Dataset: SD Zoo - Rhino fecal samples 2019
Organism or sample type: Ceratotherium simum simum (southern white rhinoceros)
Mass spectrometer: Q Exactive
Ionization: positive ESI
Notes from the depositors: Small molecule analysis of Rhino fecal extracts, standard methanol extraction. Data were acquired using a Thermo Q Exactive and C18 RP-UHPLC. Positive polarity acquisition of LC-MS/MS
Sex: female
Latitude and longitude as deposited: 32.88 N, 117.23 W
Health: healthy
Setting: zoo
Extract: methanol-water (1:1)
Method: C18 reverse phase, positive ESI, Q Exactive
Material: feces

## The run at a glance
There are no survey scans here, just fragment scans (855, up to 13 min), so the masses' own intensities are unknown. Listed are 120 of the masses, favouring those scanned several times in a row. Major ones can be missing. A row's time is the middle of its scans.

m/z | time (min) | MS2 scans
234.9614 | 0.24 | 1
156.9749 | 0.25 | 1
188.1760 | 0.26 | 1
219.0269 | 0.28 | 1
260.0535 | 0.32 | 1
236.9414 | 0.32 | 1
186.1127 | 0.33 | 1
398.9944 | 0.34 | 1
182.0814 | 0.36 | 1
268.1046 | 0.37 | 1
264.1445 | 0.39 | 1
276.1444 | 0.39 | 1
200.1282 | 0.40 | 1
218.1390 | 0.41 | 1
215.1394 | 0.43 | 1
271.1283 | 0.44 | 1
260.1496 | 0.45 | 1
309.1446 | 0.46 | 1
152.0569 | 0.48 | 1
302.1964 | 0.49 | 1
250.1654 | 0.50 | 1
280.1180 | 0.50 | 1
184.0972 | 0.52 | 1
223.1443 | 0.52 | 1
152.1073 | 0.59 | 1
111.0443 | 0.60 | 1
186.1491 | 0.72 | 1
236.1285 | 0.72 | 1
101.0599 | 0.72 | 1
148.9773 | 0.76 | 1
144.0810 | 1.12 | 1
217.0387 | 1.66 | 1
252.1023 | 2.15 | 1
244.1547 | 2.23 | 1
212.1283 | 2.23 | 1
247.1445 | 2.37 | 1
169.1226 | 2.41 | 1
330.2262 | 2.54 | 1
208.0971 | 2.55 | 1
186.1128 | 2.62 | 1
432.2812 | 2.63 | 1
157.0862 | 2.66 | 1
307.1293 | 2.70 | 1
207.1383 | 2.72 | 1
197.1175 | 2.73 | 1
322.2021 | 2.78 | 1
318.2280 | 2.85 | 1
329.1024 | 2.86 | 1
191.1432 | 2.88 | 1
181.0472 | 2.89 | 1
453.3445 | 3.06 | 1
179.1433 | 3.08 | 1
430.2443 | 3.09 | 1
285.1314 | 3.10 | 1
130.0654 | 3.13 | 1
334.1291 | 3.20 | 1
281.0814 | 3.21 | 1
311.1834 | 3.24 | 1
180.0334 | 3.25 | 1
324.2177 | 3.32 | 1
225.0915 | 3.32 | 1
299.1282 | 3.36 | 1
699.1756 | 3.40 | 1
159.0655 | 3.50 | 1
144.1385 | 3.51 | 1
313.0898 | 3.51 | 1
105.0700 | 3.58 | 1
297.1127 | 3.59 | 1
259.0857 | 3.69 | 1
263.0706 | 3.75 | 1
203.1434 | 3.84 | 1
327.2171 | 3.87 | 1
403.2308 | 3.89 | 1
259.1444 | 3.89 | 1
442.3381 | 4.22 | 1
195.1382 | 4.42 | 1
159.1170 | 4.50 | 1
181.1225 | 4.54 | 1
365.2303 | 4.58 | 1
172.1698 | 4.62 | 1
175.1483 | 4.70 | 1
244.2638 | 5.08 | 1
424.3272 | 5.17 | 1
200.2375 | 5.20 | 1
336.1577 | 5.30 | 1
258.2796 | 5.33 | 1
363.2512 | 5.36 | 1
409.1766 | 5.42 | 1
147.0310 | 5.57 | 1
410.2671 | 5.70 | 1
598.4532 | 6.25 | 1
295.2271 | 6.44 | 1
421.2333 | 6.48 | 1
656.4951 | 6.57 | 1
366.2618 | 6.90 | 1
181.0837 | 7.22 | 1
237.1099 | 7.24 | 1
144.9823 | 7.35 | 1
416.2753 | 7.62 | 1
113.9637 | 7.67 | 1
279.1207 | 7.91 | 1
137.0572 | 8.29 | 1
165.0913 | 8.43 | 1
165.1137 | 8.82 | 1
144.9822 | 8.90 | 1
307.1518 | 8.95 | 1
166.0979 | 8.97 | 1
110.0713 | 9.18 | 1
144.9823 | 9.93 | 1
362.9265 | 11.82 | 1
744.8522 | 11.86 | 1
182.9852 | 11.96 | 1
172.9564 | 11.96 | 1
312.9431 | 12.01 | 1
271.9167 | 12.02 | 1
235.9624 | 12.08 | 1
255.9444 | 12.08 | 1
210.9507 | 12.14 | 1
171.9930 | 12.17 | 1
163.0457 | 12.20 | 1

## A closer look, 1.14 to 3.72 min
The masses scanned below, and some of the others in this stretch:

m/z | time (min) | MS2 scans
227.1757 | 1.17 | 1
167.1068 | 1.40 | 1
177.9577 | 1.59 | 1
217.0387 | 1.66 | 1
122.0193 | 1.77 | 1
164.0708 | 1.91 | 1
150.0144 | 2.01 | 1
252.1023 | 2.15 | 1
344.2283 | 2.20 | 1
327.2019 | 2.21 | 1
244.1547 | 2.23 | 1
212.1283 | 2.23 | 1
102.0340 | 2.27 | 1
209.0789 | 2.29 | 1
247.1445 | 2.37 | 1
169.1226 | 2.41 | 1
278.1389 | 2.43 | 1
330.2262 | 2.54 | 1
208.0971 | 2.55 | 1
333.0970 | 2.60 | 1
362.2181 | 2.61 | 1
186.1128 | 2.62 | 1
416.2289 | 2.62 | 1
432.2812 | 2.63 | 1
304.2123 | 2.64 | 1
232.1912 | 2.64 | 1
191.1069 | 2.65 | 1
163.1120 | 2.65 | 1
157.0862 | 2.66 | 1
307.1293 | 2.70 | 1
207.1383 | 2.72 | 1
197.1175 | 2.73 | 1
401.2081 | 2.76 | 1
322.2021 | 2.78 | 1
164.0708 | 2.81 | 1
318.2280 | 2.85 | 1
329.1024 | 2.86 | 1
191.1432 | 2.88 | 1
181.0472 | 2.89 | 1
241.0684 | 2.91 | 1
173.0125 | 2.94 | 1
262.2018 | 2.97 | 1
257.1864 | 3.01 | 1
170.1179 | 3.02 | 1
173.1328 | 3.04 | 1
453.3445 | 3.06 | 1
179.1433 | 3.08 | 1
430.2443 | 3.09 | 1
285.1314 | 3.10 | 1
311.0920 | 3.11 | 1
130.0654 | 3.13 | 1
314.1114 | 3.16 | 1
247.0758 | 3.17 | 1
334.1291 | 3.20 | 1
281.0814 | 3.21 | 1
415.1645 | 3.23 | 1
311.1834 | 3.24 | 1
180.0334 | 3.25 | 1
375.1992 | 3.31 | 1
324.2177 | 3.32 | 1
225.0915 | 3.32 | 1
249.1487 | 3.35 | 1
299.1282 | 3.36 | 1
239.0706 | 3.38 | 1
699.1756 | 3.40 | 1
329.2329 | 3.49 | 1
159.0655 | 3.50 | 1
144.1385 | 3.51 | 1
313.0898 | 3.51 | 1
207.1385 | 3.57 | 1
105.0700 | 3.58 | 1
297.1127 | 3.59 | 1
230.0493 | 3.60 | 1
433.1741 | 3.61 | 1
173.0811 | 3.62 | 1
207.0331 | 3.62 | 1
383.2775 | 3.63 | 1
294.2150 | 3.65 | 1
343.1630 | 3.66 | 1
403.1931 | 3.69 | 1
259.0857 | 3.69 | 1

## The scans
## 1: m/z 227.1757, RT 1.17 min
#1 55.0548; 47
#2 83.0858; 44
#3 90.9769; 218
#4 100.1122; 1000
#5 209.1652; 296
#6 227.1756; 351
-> The ion is C12H23N2O2+. Confidence 1.00.
Annotated peaks:
- 55.0548: C4H7+
- 83.0858: C6H11+
- 100.1122: C6H14N+
- 209.1652: C12H21N2O+ (H2O lost)
- 227.1756: C12H23N2O2+ (precursor)

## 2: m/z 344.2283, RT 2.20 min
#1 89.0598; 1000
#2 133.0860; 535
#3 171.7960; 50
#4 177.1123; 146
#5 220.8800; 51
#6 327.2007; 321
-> heptaethylene glycol, OCCOCCOCCOCCOCCOCCOCCO; C14H30O8, [M+NH4]+. No standard was run. Confidence 0.95.
Annotated peaks:
- 89.0598: C4H9O2+ from *CCOCCO
- 133.0860: C6H13O3+ from *CCOCCOCCO
- 177.1123: C8H17O4+ from *CCOCCOCCOCCO
Candidates for C14H30O8 [M+NH4]+, with the chance of each:
- heptaethylene glycol, OCCOCCOCCOCCOCCOCCOCCO 95%
- not listed 5%

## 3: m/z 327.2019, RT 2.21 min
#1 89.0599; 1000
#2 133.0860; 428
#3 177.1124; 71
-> Elutes with scan 2, and together they fit one molecule, C14H30O8, as [M+NH4]+ there and [M+H]+ here. That would make the ion C14H31O8+.
Annotated peaks:
- 89.0599: C4H9O2+
- 133.0860: C6H13O3+
- 177.1124: C8H17O4+

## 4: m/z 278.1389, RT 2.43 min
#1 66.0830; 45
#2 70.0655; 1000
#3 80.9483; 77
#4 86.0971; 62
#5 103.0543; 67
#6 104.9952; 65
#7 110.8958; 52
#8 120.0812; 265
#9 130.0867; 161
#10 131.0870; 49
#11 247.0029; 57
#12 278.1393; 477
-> The ion is C15H20NO4+. Confidence 0.99.
Annotated peaks:
- 70.0655: C4H8N+
- 86.0971: C5H12N+
- 103.0543: C8H7+
- 120.0812: C8H10N+
- 130.0867: C6H12NO2+
- 278.1393: C15H20NO4+ (precursor)

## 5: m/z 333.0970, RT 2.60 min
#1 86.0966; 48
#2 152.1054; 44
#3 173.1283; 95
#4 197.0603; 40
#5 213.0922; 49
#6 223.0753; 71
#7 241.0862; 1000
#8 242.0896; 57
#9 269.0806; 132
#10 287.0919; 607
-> C17H17O7+; most likely C17H16O7 as [M+H]+. No structure assigned. Confidence 0.96.
Annotated peaks:
- 197.0603: C13H9O2+
- 213.0922: C14H13O2+
- 223.0753: C15H11O2+
- 241.0862: C15H13O3+ (C2H4O4 lost)
- 269.0806: C16H13O4+ (CH2O2 + H2O lost)
- 287.0919: C16H15O5+ (CH2O2 lost)

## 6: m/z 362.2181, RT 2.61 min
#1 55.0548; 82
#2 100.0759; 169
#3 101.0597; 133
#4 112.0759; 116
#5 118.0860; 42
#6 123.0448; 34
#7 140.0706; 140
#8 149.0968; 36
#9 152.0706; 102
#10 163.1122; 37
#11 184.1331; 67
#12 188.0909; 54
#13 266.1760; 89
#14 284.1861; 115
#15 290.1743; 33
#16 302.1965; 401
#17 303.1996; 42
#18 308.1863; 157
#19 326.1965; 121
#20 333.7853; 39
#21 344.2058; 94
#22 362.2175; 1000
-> C17H32NO7+; most likely C17H31NO7 as [M+H]+. No structure assigned. Confidence 0.95.
Annotated peaks:
- 55.0548: C4H7+
- 100.0759: C5H10NO+
- 101.0597: C5H9O2+
- 112.0759: C6H10NO+
- 118.0860: C5H12NO2+
- 123.0448: C7H7O2+
- 140.0706: C7H10NO2+
- 149.0968: C10H13O+
- 152.0706: C8H10NO2+
- 163.1122: C11H15O+
- 184.1331: C10H18NO2+
- 266.1760: C15H24NO3+
- 284.1861: C15H26NO4+ (C2H6O3 lost)
- 302.1965: C15H28NO5+ (C2H4O2 lost)
- 308.1863: C17H26NO4+ (3 H2O lost)
- 326.1965: C17H28NO5+ (2 H2O lost)
- 362.2175: C17H32NO7+ (precursor)

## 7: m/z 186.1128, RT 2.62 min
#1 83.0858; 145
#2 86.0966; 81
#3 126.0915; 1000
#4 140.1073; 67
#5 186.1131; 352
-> The ion is C9H16NO3+. Confidence 0.99.
Annotated peaks:
- 83.0858: C6H11+
- 86.0966: C5H12N+
- 126.0915: C7H12NO+ (C2H4O2 lost)
- 140.1073: C8H14NO+ (CH2O2 lost)
- 186.1131: C9H16NO3+ (precursor)

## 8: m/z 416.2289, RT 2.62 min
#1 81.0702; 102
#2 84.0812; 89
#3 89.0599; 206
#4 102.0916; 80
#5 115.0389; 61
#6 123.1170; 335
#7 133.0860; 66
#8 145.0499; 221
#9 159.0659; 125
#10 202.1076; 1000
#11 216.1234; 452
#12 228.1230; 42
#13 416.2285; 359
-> C20H34NO8+; most likely C20H33NO8 as [M+H]+. No structure assigned. Confidence 0.95.
Annotated peaks:
- 81.0702: C6H9+
- 84.0812: C5H10N+
- 89.0599: C4H9O2+
- 102.0916: C5H12NO+
- 115.0389: C5H7O3+
- 123.1170: C9H15+
- 133.0860: C6H13O3+
- 145.0499: C6H9O4+
- 159.0659: C7H11O4+
- 202.1076: C9H16NO4+
- 216.1234: C10H18NO4+
- 228.1230: C11H18NO4+
- 416.2285: C20H34NO8+ (precursor)

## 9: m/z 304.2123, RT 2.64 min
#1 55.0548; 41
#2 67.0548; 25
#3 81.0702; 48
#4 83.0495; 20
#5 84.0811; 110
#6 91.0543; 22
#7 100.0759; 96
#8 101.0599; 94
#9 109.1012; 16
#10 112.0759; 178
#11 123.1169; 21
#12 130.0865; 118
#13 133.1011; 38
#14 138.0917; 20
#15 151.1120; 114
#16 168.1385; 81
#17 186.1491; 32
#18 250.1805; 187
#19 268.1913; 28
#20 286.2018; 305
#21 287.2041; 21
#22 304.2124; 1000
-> C15H30NO5+; most likely C15H29NO5 as [M+H]+. No structure assigned. Confidence 0.98.
Annotated peaks:
- 55.0548: C4H7+
- 67.0548: C5H7+
- 81.0702: C6H9+
- 83.0495: C5H7O+
- 84.0811: C5H10N+
- 91.0543: C7H7+
- 100.0759: C5H10NO+
- 101.0599: C5H9O2+
- 109.1012: C8H13+
- 112.0759: C6H10NO+
- 123.1169: C9H15+
- 130.0865: C6H12NO2+
- 133.1011: C10H13+
- 138.0917: C8H12NO+
- 151.1120: C10H15O+
- 168.1385: C10H18NO+
- 186.1491: C10H20NO2+
- 250.1805: C15H24NO2+ (3 H2O lost)
- 268.1913: C15H26NO3+ (2 H2O lost)
- 286.2018: C15H28NO4+ (H2O lost)
- 304.2124: C15H30NO5+ (precursor)
Candidates for C15H29NO5 [M+H]+, with the chance of each:
- O=C(O)CCCCCCCC(O)CNCCCCC(=O)O (in silico) 11%
- not listed 89%

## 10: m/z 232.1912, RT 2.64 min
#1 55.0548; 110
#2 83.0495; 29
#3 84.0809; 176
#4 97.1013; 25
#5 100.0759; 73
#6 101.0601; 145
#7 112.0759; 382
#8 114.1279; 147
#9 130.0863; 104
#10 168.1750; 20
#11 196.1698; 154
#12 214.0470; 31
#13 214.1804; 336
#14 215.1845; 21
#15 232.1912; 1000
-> C12H26NO3+; most likely C12H25NO3 as [M+H]+. No structure assigned. Confidence 0.99.
Annotated peaks:
- 55.0548: C4H7+
- 83.0495: C5H7O+
- 84.0809: C5H10N+
- 97.1013: C7H13+
- 100.0759: C5H10NO+
- 101.0601: C5H9O2+
- 112.0759: C6H10NO+
- 114.1279: C7H16N+
- 130.0863: C6H12NO2+
- 168.1750: C11H22N+ (CH2O2 + H2O lost)
- 196.1698: C12H22NO+ (2 H2O lost)
- 214.1804: C12H24NO2+ (H2O lost)
- 232.1912: C12H26NO3+ (precursor)

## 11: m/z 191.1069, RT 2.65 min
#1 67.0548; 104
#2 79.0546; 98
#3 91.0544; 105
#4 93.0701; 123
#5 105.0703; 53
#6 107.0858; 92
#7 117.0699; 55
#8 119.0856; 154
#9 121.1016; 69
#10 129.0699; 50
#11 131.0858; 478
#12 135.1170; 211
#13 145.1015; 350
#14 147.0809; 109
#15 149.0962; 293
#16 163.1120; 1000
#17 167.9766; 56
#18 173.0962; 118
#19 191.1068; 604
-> The ion is C12H15O2+. Confidence 1.00.
Annotated peaks:
- 67.0548: C5H7+
- 79.0546: C6H7+
- 91.0544: C7H7+
- 93.0701: C7H9+ (C5H6O2 lost)
- 105.0703: C8H9+ (C4H6O2 lost)
- 107.0858: C8H11+ (C4H4O2 lost)
- 117.0699: C9H9+ (C3H6O2 lost)
- 119.0856: C9H11+ (C3H4O2 lost)
- 121.1016: C9H13+ (C3H2O2 lost)
- 129.0699: C10H9+ (C2H6O2 lost)
- 131.0858: C10H11+ (C2H4O2 lost)
- 135.1170: C10H15+ (C2O2 lost)
- 145.1015: C11H13+ (CH2O2 lost)
- 147.0809: C10H11O+ (C2H4O lost)
- 149.0962: C10H13O+ (C2H2O lost)
- 163.1120: C11H15O+ (CO lost)
- 173.0962: C12H13O+ (H2O lost)
- 191.1068: C12H15O2+ (precursor)

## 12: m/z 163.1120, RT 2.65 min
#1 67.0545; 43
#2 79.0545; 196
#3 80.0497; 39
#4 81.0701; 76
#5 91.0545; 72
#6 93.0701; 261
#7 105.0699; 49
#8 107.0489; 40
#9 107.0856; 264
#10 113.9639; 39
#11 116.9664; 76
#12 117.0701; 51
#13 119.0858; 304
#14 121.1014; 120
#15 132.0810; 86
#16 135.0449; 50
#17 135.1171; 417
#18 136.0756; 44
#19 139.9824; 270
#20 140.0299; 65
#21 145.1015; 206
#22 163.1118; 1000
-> The ion is C11H15O+. Confidence 1.00.
Annotated peaks:
- 67.0545: C5H7+ (C6H8O lost)
- 79.0545: C6H7+ (C5H8O lost)
- 81.0701: C6H9+ (C5H6O lost)
- 91.0545: C7H7+ (C4H8O lost)
- 93.0701: C7H9+ (C4H6O lost)
- 105.0699: C8H9+ (C3H6O lost)
- 107.0489: C7H7O+ (C4H8 lost)
- 107.0856: C8H11+ (C3H4O lost)
- 117.0701: C9H9+ (C2H6O lost)
- 119.0858: C9H11+ (C2H4O lost)
- 121.1014: C9H13+ (C2H2O lost)
- 135.1171: C10H15+ (CO lost)
- 145.1015: C11H13+ (H2O lost)
- 163.1118: C11H15O+ (precursor)

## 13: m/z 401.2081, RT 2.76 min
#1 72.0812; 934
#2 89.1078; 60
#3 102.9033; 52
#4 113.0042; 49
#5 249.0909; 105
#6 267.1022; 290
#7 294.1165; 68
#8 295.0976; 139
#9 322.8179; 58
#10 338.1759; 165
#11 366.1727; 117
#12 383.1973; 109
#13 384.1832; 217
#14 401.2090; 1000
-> C22H29N2O5+; most likely C22H28N2O5 as [M+H]+. No structure assigned. Confidence 0.94.
Annotated peaks:
- 72.0812: C4H10N+
- 89.1078: C4H13N2+
- 267.1022: C17H15O3+
- 338.1759: C21H24NO3+ (CH5NO2 lost)
- 383.1973: C22H27N2O4+ (H2O lost)
- 401.2090: C22H29N2O5+ (precursor)

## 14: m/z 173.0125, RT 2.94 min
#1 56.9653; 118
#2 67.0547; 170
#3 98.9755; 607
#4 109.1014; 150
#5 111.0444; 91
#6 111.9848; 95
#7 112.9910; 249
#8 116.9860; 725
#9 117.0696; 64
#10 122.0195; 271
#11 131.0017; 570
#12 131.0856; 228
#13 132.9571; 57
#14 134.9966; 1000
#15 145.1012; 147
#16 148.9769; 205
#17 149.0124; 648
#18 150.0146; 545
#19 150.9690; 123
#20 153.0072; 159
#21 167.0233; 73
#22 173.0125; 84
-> Precursor loses HF to 153.0072, C2H2O to 131.0017, C2H4O2 to 112.9910. Small ions: 111.0444 C6H7O2+. Formula: undetermined. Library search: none.

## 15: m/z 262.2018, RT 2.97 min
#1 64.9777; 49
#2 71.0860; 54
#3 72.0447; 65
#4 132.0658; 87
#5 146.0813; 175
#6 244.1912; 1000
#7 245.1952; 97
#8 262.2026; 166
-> C13H28NO4+; most likely C13H27NO4 as [M+H]+. No structure assigned. Confidence 0.98.
Annotated peaks:
- 71.0860: C5H11+
- 72.0447: C3H6NO+
- 132.0658: C5H10NO3+
- 146.0813: C6H12NO3+
- 244.1912: C13H26NO3+ (H2O lost)
- 262.2026: C13H28NO4+ (precursor)

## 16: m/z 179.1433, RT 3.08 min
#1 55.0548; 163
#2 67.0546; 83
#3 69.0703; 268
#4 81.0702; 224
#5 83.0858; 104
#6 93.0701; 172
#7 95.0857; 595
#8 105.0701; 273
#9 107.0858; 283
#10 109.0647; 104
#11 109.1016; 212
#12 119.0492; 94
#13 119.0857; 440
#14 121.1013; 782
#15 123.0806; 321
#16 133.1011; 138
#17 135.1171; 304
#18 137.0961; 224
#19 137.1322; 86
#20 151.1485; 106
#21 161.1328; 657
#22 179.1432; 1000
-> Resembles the [M+H-H2O]+ spectrum of Citronellic acid (CC(C)=CCCC(C)CC(=O)O, m/z 153.1274); the precursor differs by +C2H2. Ion formula C12H19O+. Probably C2H2 more (two carbons and a double bond); the site is not known. The link is tentative.
Annotated peaks:
- 55.0548: C4H7+
- 67.0546: C5H7+
- 69.0703: C5H9+
- 81.0702: C6H9+ (C6H10O lost)
- 83.0858: C6H11+ (C6H8O lost)
- 93.0701: C7H9+ (C5H10O lost)
- 95.0857: C7H11+ (C5H8O lost)
- 105.0701: C8H9+ (C4H10O lost)
- 107.0858: C8H11+ (C4H8O lost)
- 109.0647: C7H9O+ (C5H10 lost)
- 109.1016: C8H13+ (C4H6O lost)
- 119.0857: C9H11+ (C3H8O lost)
- 121.1013: C9H13+ (C3H6O lost)
- 123.0806: C8H11O+ (C4H8 lost)
- 133.1011: C10H13+ (C2H6O lost)
- 135.1171: C10H15+ (C2H4O lost)
- 137.0961: C9H13O+ (C3H6 lost)
- 137.1322: C10H17+ (C2H2O lost)
- 161.1328: C12H17+ (H2O lost)
- 179.1432: C12H19O+ (precursor)

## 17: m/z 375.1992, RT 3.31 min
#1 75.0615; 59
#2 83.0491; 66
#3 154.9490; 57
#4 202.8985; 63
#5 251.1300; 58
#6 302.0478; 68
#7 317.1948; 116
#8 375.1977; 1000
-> Ion formula probably C16H32NaO8+.

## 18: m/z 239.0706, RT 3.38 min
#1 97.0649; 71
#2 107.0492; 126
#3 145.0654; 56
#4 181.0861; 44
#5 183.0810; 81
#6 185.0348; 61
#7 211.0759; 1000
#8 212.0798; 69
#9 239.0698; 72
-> The ion is C15H11O3+. Confidence 1.00.
Annotated peaks:
- 107.0492: C7H7O+
- 183.0810: C13H11O+ (C2O2 lost)
- 211.0759: C14H11O2+ (CO lost)
- 239.0698: C15H11O3+ (precursor)

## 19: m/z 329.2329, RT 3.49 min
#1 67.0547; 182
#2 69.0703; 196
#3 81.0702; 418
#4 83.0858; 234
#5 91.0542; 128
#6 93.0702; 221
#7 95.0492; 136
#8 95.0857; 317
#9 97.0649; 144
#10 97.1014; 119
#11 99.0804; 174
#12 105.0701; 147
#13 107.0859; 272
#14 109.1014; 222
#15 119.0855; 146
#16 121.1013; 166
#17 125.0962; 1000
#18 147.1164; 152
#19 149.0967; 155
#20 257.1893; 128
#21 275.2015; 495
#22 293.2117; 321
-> The ion is C18H33O5+. Confidence 1.00.
Annotated peaks:
- 67.0547: C5H7+
- 69.0703: C5H9+
- 81.0702: C6H9+
- 83.0858: C6H11+
- 91.0542: C7H7+
- 93.0702: C7H9+
- 95.0492: C6H7O+
- 95.0857: C7H11+
- 97.0649: C6H9O+
- 97.1014: C7H13+
- 99.0804: C6H11O+
- 105.0701: C8H9+
- 107.0859: C8H11+
- 109.1014: C8H13+
- 119.0855: C9H11+
- 121.1013: C9H13+
- 125.0962: C8H13O+
- 147.1164: C11H15+
- 149.0967: C10H13O+
- 275.2015: C18H27O2+ (3 H2O lost)
- 293.2117: C18H29O3+ (2 H2O lost)

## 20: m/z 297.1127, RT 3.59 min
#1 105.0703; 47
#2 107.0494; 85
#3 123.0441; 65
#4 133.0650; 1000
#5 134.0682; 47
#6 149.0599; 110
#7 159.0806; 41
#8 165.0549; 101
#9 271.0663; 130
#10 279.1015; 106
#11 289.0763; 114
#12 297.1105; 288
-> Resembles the [M+H-H2O]+ spectrum of Enterolactone (O=C1OCC(Cc2cccc(O)c2)C1Cc1cccc(O)c1, m/z 281.1172); the precursor differs by +O. That gives C18H17O4+. Reads as an extra oxygen (hydroxylated or oxidized form). The formula is firmer than the structure.
Annotated peaks:
- 105.0703: C8H9+
- 107.0494: C7H7O+
- 123.0441: C7H7O2+
- 133.0650: C9H9O+
- 149.0599: C9H9O2+
- 165.0549: C9H9O3+
- 279.1015: C18H15O3+ (H2O lost)
- 297.1105: C18H17O4+ (precursor)

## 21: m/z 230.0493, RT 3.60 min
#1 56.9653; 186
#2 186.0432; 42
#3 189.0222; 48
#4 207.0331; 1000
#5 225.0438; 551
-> Likely siloxane background ion. Confidence 0.95.

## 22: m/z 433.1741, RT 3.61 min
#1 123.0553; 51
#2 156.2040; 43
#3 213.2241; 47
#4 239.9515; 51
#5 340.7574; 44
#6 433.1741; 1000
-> Ion formula probably C23H26N2NaO5+. This scan alone may not settle the call.

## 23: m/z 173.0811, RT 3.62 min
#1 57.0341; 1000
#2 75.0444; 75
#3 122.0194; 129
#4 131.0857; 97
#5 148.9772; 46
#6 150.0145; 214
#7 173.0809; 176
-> Ion formula probably C8H13O4+. Confidence 0.54.
Annotated peaks:
- 57.0341: C3H5O+
- 75.0444: C3H7O2+ (C5H6O2 lost)
- 173.0809: C8H13O4+ (precursor)

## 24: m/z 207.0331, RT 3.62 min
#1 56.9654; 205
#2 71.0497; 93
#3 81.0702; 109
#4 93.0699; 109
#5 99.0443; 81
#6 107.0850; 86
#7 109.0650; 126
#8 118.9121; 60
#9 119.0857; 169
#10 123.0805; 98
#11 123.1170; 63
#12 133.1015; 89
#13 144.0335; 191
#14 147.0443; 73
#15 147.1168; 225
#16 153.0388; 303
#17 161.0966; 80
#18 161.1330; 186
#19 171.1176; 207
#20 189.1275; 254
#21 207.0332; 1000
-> Small ions: 109.0650 C7H9O+, 99.0443 C5H7O2+, 81.0702 C6H9+, 71.0497 C4H7O+. Formula: undetermined. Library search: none.

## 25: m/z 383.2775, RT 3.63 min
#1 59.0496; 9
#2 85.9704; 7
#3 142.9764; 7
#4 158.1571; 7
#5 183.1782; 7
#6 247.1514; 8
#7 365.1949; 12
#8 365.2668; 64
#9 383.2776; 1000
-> Ion formula probably C20H40NaO5+. Confidence 0.51.
Annotated peaks:
- 59.0496: C3H7O+
- 365.2668: C20H38NaO4+ (H2O lost)
- 383.2776: C20H40NaO5+ (precursor)

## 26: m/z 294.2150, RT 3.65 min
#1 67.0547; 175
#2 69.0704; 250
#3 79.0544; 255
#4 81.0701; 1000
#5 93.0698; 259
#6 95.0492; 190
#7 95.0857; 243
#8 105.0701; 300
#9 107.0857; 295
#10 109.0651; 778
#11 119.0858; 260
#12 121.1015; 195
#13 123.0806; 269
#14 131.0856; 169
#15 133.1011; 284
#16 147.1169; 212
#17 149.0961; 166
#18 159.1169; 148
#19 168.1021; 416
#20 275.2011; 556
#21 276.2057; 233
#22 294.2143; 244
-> The ion is C18H29O3+. The selected precursor is its M+1 isotope peak. Confidence 0.97.

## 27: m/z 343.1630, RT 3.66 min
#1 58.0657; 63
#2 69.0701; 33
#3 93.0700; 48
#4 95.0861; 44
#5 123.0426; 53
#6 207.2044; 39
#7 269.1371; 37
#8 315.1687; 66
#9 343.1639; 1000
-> Ion formula probably C17H24N2NaO4+. Confidence 0.68.
Annotated peaks:
- 58.0657: C3H8N+
- 69.0701: C5H9+
- 93.0700: C7H9+
- 95.0861: C7H11+
- 123.0426: C5H8NaO2+
- 315.1687: C16H24N2NaO3+ (CO lost)
- 343.1639: C17H24N2NaO4+ (precursor)

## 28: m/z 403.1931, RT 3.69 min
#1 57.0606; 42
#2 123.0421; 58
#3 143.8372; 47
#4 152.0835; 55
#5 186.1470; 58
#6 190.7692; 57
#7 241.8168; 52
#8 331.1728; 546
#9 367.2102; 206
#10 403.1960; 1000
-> Ion formula probably C17H32NaO9+. This scan alone may not settle the call. Confidence 0.77.
Annotated peaks:
- 123.0421: C5H8NaO2+
- 152.0835: C9H12O2+•
- 331.1728: C14H28NaO7+ (C3H4O2 lost)
- 403.1960: C17H32NaO9+ (precursor)
Candidates for C17H32O9 [M+Na]+, with the chance of each:
- C=CCOCCOCCOCCOCCOCCOCCOCC(=O)O 15%
- C=COCCOCCOCCOCCOCCOCCOCCC(=O)O 9%
- C=CC(=O)OCCOCCOCCOCCOCCOCCOCCO 3%
- not listed 73%

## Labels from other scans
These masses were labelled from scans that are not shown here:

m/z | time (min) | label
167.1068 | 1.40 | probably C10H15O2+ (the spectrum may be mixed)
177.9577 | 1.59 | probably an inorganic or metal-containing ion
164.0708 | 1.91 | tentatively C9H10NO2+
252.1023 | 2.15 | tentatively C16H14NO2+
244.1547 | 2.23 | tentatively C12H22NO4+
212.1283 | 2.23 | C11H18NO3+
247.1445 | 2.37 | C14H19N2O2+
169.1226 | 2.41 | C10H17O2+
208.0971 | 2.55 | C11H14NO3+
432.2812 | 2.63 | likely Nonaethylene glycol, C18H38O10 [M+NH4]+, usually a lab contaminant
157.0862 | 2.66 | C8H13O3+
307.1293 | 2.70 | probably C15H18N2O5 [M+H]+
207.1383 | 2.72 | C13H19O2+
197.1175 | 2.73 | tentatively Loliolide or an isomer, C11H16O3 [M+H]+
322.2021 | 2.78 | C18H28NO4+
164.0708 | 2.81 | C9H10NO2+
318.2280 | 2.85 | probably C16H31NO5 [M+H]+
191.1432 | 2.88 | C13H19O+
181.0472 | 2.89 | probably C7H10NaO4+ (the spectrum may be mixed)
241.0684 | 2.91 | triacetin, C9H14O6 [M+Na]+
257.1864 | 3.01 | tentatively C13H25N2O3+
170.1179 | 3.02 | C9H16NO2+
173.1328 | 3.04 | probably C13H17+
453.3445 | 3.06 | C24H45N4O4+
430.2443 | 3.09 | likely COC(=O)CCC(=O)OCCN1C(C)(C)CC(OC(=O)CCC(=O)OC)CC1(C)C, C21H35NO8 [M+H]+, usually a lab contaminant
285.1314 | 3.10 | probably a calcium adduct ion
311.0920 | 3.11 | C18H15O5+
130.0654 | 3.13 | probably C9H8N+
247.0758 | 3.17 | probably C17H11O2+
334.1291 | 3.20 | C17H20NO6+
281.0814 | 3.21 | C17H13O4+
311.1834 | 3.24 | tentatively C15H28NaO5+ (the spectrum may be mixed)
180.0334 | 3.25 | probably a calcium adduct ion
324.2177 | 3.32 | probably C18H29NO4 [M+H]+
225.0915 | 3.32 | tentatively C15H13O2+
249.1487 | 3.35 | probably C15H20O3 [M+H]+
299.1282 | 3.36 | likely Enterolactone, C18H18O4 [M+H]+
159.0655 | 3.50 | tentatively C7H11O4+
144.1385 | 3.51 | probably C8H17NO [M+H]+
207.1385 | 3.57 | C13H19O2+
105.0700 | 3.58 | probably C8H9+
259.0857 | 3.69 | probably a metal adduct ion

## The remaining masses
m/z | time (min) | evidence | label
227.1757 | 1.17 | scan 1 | C12H23N2O2+
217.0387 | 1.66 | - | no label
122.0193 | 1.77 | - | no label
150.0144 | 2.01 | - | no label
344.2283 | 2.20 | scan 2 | heptaethylene glycol, C14H30O8 [M+NH4]+, usually a lab contaminant
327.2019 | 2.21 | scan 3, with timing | probably [M+H]+ of the molecule that gives 344.2283 (heptaethylene glycol), usually a lab contaminant
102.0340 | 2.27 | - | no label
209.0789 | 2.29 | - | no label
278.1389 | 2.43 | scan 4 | C15H20NO4+
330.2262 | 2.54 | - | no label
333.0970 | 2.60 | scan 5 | probably C17H16O7 [M+H]+
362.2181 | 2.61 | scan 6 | probably C17H31NO7 [M+H]+
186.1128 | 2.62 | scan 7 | C9H16NO3+
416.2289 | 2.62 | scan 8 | probably C20H33NO8 [M+H]+
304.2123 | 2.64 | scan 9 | probably C15H29NO5 [M+H]+
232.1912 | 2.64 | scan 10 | probably C12H25NO3 [M+H]+
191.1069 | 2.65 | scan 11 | C12H15O2+
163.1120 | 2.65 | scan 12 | C11H15O+
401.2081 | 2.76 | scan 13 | probably C22H28N2O5 [M+H]+
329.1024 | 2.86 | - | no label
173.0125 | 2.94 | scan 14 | no label
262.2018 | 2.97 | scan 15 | probably C13H27NO4 [M+H]+
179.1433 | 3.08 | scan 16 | C12H19O+
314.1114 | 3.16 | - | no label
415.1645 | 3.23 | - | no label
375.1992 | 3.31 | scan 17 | tentatively C16H32NaO8+
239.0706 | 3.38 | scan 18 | C15H11O3+
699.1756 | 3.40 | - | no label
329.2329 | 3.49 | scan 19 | C18H33O5+
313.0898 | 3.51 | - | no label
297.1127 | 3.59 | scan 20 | C18H17O4+
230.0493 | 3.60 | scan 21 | probably a siloxane background ion
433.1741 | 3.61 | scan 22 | tentatively C23H26N2NaO5+
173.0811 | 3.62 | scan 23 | tentatively C8H13O4+
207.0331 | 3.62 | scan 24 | no label
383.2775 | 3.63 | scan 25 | tentatively C20H40NaO5+
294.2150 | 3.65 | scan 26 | perhaps an isotope peak of C18H29O3+
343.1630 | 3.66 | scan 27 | tentatively C17H24N2NaO4+
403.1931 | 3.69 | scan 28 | tentatively C17H32NaO9+

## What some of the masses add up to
- At 2.20 min, 2 masses probably come from one molecule, heptaethylene glycol (C14H30O8), usually a lab contaminant: 344.2283 [M+NH4]+ and 327.2019 [M+H]+.